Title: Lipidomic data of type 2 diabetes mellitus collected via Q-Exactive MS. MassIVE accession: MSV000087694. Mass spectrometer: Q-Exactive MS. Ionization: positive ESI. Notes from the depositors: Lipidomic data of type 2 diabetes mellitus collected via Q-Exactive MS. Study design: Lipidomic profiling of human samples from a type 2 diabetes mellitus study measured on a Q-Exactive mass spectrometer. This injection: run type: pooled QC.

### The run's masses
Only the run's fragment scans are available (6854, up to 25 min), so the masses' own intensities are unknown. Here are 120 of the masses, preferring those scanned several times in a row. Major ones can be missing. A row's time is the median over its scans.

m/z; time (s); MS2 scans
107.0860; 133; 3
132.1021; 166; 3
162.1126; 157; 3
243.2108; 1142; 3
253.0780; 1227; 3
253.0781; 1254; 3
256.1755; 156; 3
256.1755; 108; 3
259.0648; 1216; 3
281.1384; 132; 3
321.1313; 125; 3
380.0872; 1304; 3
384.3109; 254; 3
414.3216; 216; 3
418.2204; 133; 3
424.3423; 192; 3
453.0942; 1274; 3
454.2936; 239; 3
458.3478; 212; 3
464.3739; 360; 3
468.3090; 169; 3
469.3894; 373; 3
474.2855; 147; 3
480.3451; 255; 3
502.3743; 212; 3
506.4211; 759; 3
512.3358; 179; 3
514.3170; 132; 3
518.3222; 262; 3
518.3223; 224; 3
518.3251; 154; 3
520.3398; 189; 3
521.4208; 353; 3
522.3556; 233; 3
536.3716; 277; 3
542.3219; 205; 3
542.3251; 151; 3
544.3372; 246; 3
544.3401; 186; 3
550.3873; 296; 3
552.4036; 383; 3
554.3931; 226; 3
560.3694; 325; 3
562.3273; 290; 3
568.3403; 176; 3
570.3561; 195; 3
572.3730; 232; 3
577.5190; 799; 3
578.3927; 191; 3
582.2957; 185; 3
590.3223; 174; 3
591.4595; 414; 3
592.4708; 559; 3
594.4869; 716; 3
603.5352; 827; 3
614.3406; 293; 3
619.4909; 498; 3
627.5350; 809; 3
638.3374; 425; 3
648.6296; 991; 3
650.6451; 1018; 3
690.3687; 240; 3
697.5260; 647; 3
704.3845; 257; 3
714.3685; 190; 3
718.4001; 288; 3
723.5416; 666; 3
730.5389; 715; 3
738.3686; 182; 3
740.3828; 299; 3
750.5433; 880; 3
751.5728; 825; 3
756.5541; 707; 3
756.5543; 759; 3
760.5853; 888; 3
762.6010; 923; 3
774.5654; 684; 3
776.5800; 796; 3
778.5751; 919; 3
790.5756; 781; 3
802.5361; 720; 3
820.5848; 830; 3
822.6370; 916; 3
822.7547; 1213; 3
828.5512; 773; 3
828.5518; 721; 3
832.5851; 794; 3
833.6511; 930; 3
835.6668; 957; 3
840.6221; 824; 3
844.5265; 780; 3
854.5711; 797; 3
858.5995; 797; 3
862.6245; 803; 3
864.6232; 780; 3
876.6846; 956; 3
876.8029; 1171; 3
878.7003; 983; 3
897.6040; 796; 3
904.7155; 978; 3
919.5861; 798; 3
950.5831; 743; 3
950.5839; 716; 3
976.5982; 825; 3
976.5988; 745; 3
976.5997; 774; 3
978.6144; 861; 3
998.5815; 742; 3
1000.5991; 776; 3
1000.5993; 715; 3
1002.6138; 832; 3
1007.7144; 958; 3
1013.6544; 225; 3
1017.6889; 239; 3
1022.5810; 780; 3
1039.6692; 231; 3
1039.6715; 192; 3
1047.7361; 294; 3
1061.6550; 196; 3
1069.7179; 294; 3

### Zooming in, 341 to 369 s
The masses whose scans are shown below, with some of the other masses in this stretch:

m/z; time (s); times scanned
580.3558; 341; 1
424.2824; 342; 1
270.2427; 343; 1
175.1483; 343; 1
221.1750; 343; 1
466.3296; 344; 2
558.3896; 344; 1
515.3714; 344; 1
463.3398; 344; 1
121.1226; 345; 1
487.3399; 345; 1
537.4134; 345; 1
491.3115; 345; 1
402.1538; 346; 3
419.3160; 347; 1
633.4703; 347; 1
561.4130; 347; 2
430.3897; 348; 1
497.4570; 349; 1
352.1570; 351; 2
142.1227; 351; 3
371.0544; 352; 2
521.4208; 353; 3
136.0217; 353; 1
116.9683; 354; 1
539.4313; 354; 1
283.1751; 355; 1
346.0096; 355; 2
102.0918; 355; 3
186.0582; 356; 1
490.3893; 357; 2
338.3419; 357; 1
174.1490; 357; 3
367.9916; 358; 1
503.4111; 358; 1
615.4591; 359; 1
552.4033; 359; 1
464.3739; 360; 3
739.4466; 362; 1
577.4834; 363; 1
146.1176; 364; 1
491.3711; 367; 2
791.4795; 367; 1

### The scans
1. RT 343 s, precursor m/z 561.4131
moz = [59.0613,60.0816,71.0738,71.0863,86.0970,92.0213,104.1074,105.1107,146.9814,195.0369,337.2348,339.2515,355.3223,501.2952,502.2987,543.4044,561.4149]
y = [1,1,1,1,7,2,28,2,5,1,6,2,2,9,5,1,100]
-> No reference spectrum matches. No confident formula. Fragments with one fitting formula: 104.1074 C5H14NO+, 86.0970 C5H12N+. Often a marker: 104.1074 (choline), 86.0970 (leucine or isoleucine immonium); isomers are possible.

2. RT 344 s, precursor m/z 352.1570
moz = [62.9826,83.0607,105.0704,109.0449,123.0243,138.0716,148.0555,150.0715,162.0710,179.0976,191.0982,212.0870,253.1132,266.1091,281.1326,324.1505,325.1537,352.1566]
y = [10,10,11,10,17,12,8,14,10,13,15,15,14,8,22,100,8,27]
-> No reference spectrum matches. No confident formula. Fragments with one fitting formula: 105.0704 C8H9+, 83.0607 C4H7N2+.

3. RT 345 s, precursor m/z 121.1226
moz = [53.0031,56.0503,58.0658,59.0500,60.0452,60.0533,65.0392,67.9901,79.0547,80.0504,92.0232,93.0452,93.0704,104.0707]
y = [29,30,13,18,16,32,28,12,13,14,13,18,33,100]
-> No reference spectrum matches. No confident formula.

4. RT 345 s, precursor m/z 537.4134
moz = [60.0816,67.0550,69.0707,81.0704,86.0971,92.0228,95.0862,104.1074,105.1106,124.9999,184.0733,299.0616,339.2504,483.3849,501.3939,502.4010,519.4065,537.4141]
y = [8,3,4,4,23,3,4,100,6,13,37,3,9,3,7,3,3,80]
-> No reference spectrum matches. No confident formula. Fragments with one fitting formula: 104.1074 C5H14NO+, 86.0971 C5H12N+. Often a marker: 104.1074 (choline); isomers are possible.

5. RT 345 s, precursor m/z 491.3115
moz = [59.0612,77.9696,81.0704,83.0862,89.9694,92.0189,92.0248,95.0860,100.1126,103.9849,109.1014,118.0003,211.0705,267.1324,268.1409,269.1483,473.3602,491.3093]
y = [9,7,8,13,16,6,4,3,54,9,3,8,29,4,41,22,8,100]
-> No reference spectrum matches. No confident formula. Fragments with one fitting formula: 109.1014 C8H13+, 100.1126 C6H14N+, 95.0860 C7H11+, 92.0248 C4H2N3+, 83.0862 C6H11+, 81.0704 C6H9+.

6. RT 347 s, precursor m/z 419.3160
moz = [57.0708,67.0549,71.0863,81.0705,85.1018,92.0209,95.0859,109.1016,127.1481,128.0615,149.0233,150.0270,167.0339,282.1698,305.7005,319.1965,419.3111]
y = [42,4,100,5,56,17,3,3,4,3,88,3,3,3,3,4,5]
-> C26H43O4+; most likely C26H42O4 as [M+H]+. No structure assigned. Estimated probability 0.97. Likely class: Benzene and substituted derivatives.
Annotated peaks: 57.0708: C4H9+; 67.0549: C5H7+; 71.0863: C5H11+; 81.0705: C6H9+; 85.1018: C6H13+; 127.1481: C9H19+; 149.0233: C8H5O3+

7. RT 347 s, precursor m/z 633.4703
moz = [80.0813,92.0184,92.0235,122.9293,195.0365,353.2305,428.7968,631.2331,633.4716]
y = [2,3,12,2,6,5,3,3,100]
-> Ion formula probably C36H66NaO7+. This ion alone may not settle the call.

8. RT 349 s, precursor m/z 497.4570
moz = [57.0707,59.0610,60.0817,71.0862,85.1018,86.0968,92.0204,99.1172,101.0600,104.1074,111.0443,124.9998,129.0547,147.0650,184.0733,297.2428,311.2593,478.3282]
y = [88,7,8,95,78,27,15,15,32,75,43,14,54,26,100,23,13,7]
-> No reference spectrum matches. No confident formula. Fragments with one fitting formula: 129.0547 C6H9O3+, 111.0443 C6H7O2+, 104.1074 C5H14NO+, 101.0600 C5H9O2+, 99.1172 C7H15+, 86.0968 C5H12N+, 85.1018 C6H13+, 71.0862 C5H11+, 59.0610 C2H7N2+. Often a marker: 104.1074 (choline); isomers are possible.

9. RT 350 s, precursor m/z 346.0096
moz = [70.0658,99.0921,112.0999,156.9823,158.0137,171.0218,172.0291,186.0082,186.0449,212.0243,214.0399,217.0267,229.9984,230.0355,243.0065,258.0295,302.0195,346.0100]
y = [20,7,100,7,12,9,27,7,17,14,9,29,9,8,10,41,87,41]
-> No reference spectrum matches. No confident formula. Fragments with one fitting formula: 99.0921 C5H11N2+, 70.0658 C4H8N+. Often a marker: 70.0658 (proline immonium); isomers are possible.

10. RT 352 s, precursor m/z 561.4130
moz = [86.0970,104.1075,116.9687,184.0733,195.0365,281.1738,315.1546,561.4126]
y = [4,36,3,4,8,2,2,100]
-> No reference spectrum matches. No confident formula. Fragments with one fitting formula: 104.1075 C5H14NO+, 86.0970 C5H12N+. Often a marker: 104.1075 (choline); isomers are possible.

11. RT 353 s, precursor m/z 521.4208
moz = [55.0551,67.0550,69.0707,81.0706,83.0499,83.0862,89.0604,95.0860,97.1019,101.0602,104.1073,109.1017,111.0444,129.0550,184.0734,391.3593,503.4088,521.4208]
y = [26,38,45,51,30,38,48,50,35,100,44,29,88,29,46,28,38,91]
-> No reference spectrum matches. No confident formula. Fragments with one fitting formula: 129.0550 C6H9O3+, 111.0444 C6H7O2+, 109.1017 C8H13+, 104.1073 C5H14NO+, 101.0602 C5H9O2+, 97.1019 C7H13+, 95.0860 C7H11+, 89.0604 C4H9O2+, 83.0862 C6H11+, 83.0499 C5H7O+, 81.0706 C6H9+. Often a marker: 104.1073 (choline), 89.0604 (polyethylene glycol unit); isomers are possible.

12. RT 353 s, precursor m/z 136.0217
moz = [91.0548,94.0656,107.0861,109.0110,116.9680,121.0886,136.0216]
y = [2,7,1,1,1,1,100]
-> Ion formula probably C7H6NS+.

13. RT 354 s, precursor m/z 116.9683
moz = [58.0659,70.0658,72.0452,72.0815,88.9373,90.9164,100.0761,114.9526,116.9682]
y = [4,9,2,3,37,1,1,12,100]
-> Likely inorganic or metal-containing ion. Estimated probability 0.80.

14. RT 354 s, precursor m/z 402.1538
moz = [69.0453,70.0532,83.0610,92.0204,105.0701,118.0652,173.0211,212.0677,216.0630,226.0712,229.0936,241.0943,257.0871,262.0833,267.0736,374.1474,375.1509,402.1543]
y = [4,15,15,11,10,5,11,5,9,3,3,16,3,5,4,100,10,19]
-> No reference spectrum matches. No confident formula. Fragments with one fitting formula: 118.0652 C8H8N+, 105.0701 C8H9+, 83.0610 C4H7N2+.

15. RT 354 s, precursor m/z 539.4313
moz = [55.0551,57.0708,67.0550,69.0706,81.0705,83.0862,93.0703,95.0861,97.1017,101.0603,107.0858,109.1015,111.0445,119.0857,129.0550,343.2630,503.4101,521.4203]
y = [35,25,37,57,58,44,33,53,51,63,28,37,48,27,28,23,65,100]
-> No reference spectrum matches. No confident formula. Fragments with one fitting formula: 129.0550 C6H9O3+, 119.0857 C9H11+, 111.0445 C6H7O2+, 109.1015 C8H13+, 107.0858 C8H11+, 101.0603 C5H9O2+, 97.1017 C7H13+, 95.0861 C7H11+, 93.0703 C7H9+, 83.0862 C6H11+, 81.0705 C6H9+.

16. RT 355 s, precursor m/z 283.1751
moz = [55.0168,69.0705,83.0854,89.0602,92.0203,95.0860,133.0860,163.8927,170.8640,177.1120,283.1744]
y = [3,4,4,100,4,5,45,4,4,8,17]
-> [M+H]+ of C12H26O7; probably Hexaethylene glycol, OCCOCCOCCOCCOCCOCCO or a near isomer. Estimated probability 0.76. Likely class: Organooxygen compounds.
Annotated peaks: 69.0705: C5H9+; 89.0602: C4H9O2+; 95.0860: C7H11+; 133.0860: C6H13O3+; 177.1120: C8H17O4+; 283.1744: precursor
Possible structures for C12H26O7 [M+H]+ (probability): Hexaethylene glycol, OCCOCCOCCOCCOCCOCCO 0.45; something else 0.55

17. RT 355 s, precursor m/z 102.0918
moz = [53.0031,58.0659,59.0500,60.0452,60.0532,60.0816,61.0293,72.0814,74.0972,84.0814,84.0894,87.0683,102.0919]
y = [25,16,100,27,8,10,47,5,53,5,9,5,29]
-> Ion formula probably C5H12NO+. Estimated probability 0.90.
Annotated peaks: 58.0659: C3H8N+; 59.0500: C3H7O+; 60.0452: C2H6NO+; 60.0816: C3H10N+; 72.0814: C4H10N+; 74.0972: C4H12N+; 84.0814: C5H10N+; 102.0919: precursor

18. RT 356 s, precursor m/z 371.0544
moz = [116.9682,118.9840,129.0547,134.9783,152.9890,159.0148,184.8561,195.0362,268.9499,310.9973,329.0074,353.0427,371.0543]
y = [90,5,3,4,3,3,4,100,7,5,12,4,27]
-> Likely metal adduct ion. Estimated probability 0.78.

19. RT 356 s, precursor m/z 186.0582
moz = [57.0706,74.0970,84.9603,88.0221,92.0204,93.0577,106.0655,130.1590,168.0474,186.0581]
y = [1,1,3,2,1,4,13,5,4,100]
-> Ion formula probably C8H12NO2S+. Estimated probability 0.62.
Annotated peaks: 57.0706: C4H9+; 88.0221: C3H6NS+; 93.0577: C6H7N+•; 106.0655: C7H8N+; 186.0581: precursor

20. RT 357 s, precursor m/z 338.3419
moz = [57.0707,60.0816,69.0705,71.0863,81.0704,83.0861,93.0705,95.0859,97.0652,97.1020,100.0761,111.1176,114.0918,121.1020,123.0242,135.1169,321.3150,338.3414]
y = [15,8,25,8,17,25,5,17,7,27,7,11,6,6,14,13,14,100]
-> Tentatively the lipid FA 22:1 amide (C22H43NO, [M+H]+). Estimated probability 0.56.
Annotated peaks: 57.0707: C4H9+; 60.0816: C3H10N+; 69.0705: C5H9+; 71.0863: C5H11+; 81.0704: C6H9+; 83.0861: C6H11+; 93.0705: C7H9+; 95.0859: C7H11+; 97.0652: C6H9O+; 97.1020: C7H13+; 100.0761: C5H10NO+; 111.1176: C8H15+; 114.0918: C6H12NO+; 121.1020: C9H13+; 135.1169: C10H15+; 338.3414: precursor

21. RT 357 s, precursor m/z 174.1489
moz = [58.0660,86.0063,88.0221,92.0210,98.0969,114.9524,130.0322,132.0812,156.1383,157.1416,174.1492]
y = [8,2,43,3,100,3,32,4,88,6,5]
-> The ion is C9H20NO2+. Estimated probability 1.00.
Annotated peaks: 58.0660: C3H8N+; 98.0969: C6H12N+; 156.1383: C9H18NO+; 174.1492: precursor

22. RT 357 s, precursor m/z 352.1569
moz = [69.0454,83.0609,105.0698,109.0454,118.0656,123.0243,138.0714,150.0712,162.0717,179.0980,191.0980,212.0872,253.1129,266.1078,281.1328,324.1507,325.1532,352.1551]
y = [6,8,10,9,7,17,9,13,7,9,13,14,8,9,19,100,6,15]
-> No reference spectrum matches. No confident formula. Fragments with one fitting formula: 118.0656 C8H8N+, 105.0698 C8H9+, 83.0609 C4H7N2+, 69.0454 C3H5N2+.

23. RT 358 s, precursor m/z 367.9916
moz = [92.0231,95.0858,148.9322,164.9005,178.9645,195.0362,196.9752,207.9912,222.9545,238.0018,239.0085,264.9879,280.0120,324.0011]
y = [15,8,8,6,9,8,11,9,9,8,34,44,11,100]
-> Likely iron adduct ion: FeC9H14NO11+. Estimated probability 0.81.

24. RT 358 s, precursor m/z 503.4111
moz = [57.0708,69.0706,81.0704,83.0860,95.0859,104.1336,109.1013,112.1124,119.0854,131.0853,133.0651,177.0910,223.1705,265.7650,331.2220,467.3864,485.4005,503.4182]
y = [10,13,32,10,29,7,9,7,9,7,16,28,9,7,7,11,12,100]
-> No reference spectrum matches. No confident formula. Fragments with one fitting formula: 112.1124 C7H14N+, 109.1013 C8H13+, 95.0859 C7H11+, 83.0860 C6H11+, 81.0704 C6H9+, 69.0706 C5H9+.

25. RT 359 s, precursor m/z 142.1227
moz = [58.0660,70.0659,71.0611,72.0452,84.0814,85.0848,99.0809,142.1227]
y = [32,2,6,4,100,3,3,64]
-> C8H16NO+; most likely C8H15NO as [M+H]+. No structure assigned. Estimated probability 0.72.
Annotated peaks: 58.0660: C3H8N+; 84.0814: C5H10N+; 142.1227: precursor

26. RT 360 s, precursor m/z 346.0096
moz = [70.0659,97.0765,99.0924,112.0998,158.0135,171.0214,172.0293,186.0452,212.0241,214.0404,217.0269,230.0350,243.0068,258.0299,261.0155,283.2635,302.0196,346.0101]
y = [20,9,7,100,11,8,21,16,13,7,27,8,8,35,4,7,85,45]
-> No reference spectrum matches. No confident formula. Mass differences fit CO2 to 302.0196. Fragments with one fitting formula: 99.0924 C5H11N2+, 97.0765 C5H9N2+, 70.0659 C4H8N+. Often a marker: 70.0659 (proline immonium); isomers are possible.

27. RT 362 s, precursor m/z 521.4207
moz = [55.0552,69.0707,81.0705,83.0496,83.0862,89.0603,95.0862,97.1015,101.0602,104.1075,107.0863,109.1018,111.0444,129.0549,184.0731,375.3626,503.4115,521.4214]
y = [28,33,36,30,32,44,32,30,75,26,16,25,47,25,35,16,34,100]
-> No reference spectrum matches. No confident formula. Mass differences fit H2O to 503.4115. Fragments with one fitting formula: 129.0549 C6H9O3+, 111.0444 C6H7O2+, 109.1018 C8H13+, 107.0863 C8H11+, 104.1075 C5H14NO+, 101.0602 C5H9O2+, 97.1015 C7H13+, 95.0862 C7H11+, 89.0603 C4H9O2+, 83.0862 C6H11+, 83.0496 C5H7O+, 81.0705 C6H9+. Often a marker: 104.1075 (choline), 89.0603 (polyethylene glycol unit); isomers are possible.

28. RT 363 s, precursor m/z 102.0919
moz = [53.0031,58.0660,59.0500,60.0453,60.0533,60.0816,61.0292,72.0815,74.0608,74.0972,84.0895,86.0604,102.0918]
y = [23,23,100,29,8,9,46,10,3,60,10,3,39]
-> Ion formula probably C5H12NO+. Estimated probability 0.90.
Annotated peaks: 58.0660: C3H8N+; 59.0500: C3H7O+; 60.0453: C2H6NO+; 60.0816: C3H10N+; 72.0815: C4H10N+; 74.0972: C4H12N+; 102.0918: precursor

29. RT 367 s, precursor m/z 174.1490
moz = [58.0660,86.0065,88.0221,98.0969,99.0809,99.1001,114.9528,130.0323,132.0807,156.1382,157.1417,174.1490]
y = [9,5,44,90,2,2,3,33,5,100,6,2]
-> The ion is C9H20NO2+. Estimated probability 1.00.
Annotated peaks: 58.0660: C3H8N+; 98.0969: C6H12N+; 156.1382: C9H18NO+; 174.1490: precursor

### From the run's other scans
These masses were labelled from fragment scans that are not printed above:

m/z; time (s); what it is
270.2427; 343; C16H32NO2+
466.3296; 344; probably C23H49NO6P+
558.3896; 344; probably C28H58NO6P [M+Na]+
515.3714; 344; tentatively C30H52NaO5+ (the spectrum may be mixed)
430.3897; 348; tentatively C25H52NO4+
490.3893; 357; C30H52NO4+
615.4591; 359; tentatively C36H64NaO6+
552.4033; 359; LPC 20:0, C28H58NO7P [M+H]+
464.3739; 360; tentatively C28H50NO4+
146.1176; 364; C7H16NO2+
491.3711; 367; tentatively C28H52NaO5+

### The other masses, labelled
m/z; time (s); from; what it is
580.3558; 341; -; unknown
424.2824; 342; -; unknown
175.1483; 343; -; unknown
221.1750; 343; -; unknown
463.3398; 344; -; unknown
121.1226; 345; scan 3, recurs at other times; unknown (perhaps background, or a peak's tail)
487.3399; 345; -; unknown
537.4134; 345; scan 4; unknown
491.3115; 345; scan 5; unknown
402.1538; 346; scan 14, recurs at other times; unknown (perhaps background, or a peak's tail)
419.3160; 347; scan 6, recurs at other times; probably C26H42O4 [M+H]+ (perhaps background, or a peak's tail)
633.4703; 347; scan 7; tentatively C36H66NaO7+
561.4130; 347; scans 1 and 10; unknown
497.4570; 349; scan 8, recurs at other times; unknown (perhaps background, or a peak's tail)
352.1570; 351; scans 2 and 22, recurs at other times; unknown (perhaps background, or a peak's tail)
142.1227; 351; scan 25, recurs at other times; probably C8H15NO [M+H]+ (perhaps background, or a peak's tail)
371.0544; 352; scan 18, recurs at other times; probably a metal adduct ion (perhaps background, or a peak's tail)
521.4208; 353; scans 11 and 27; unknown
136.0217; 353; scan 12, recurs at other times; tentatively C7H6NS+ (perhaps background, or a peak's tail)
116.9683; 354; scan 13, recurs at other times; probably an inorganic or metal-containing ion (perhaps background, or a peak's tail)
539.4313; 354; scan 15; unknown
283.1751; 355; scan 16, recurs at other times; likely Hexaethylene glycol or an isomer, C12H26O7 [M+H]+, usually a lab contaminant (perhaps background, or a peak's tail)
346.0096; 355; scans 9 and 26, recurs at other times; unknown (perhaps background, or a peak's tail)
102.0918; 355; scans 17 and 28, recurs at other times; tentatively C5H12NO+ (perhaps background, or a peak's tail)
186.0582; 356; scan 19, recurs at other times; tentatively C8H12NO2S+ (perhaps background, or a peak's tail)
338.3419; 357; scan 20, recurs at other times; tentatively FA 22:1 amide, C22H43NO [M+H]+, usually a lab contaminant (perhaps background, or a peak's tail)
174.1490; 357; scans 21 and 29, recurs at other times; C9H20NO2+ (perhaps background, or a peak's tail)
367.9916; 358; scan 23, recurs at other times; probably an iron adduct ion (perhaps background, or a peak's tail)
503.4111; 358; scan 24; unknown
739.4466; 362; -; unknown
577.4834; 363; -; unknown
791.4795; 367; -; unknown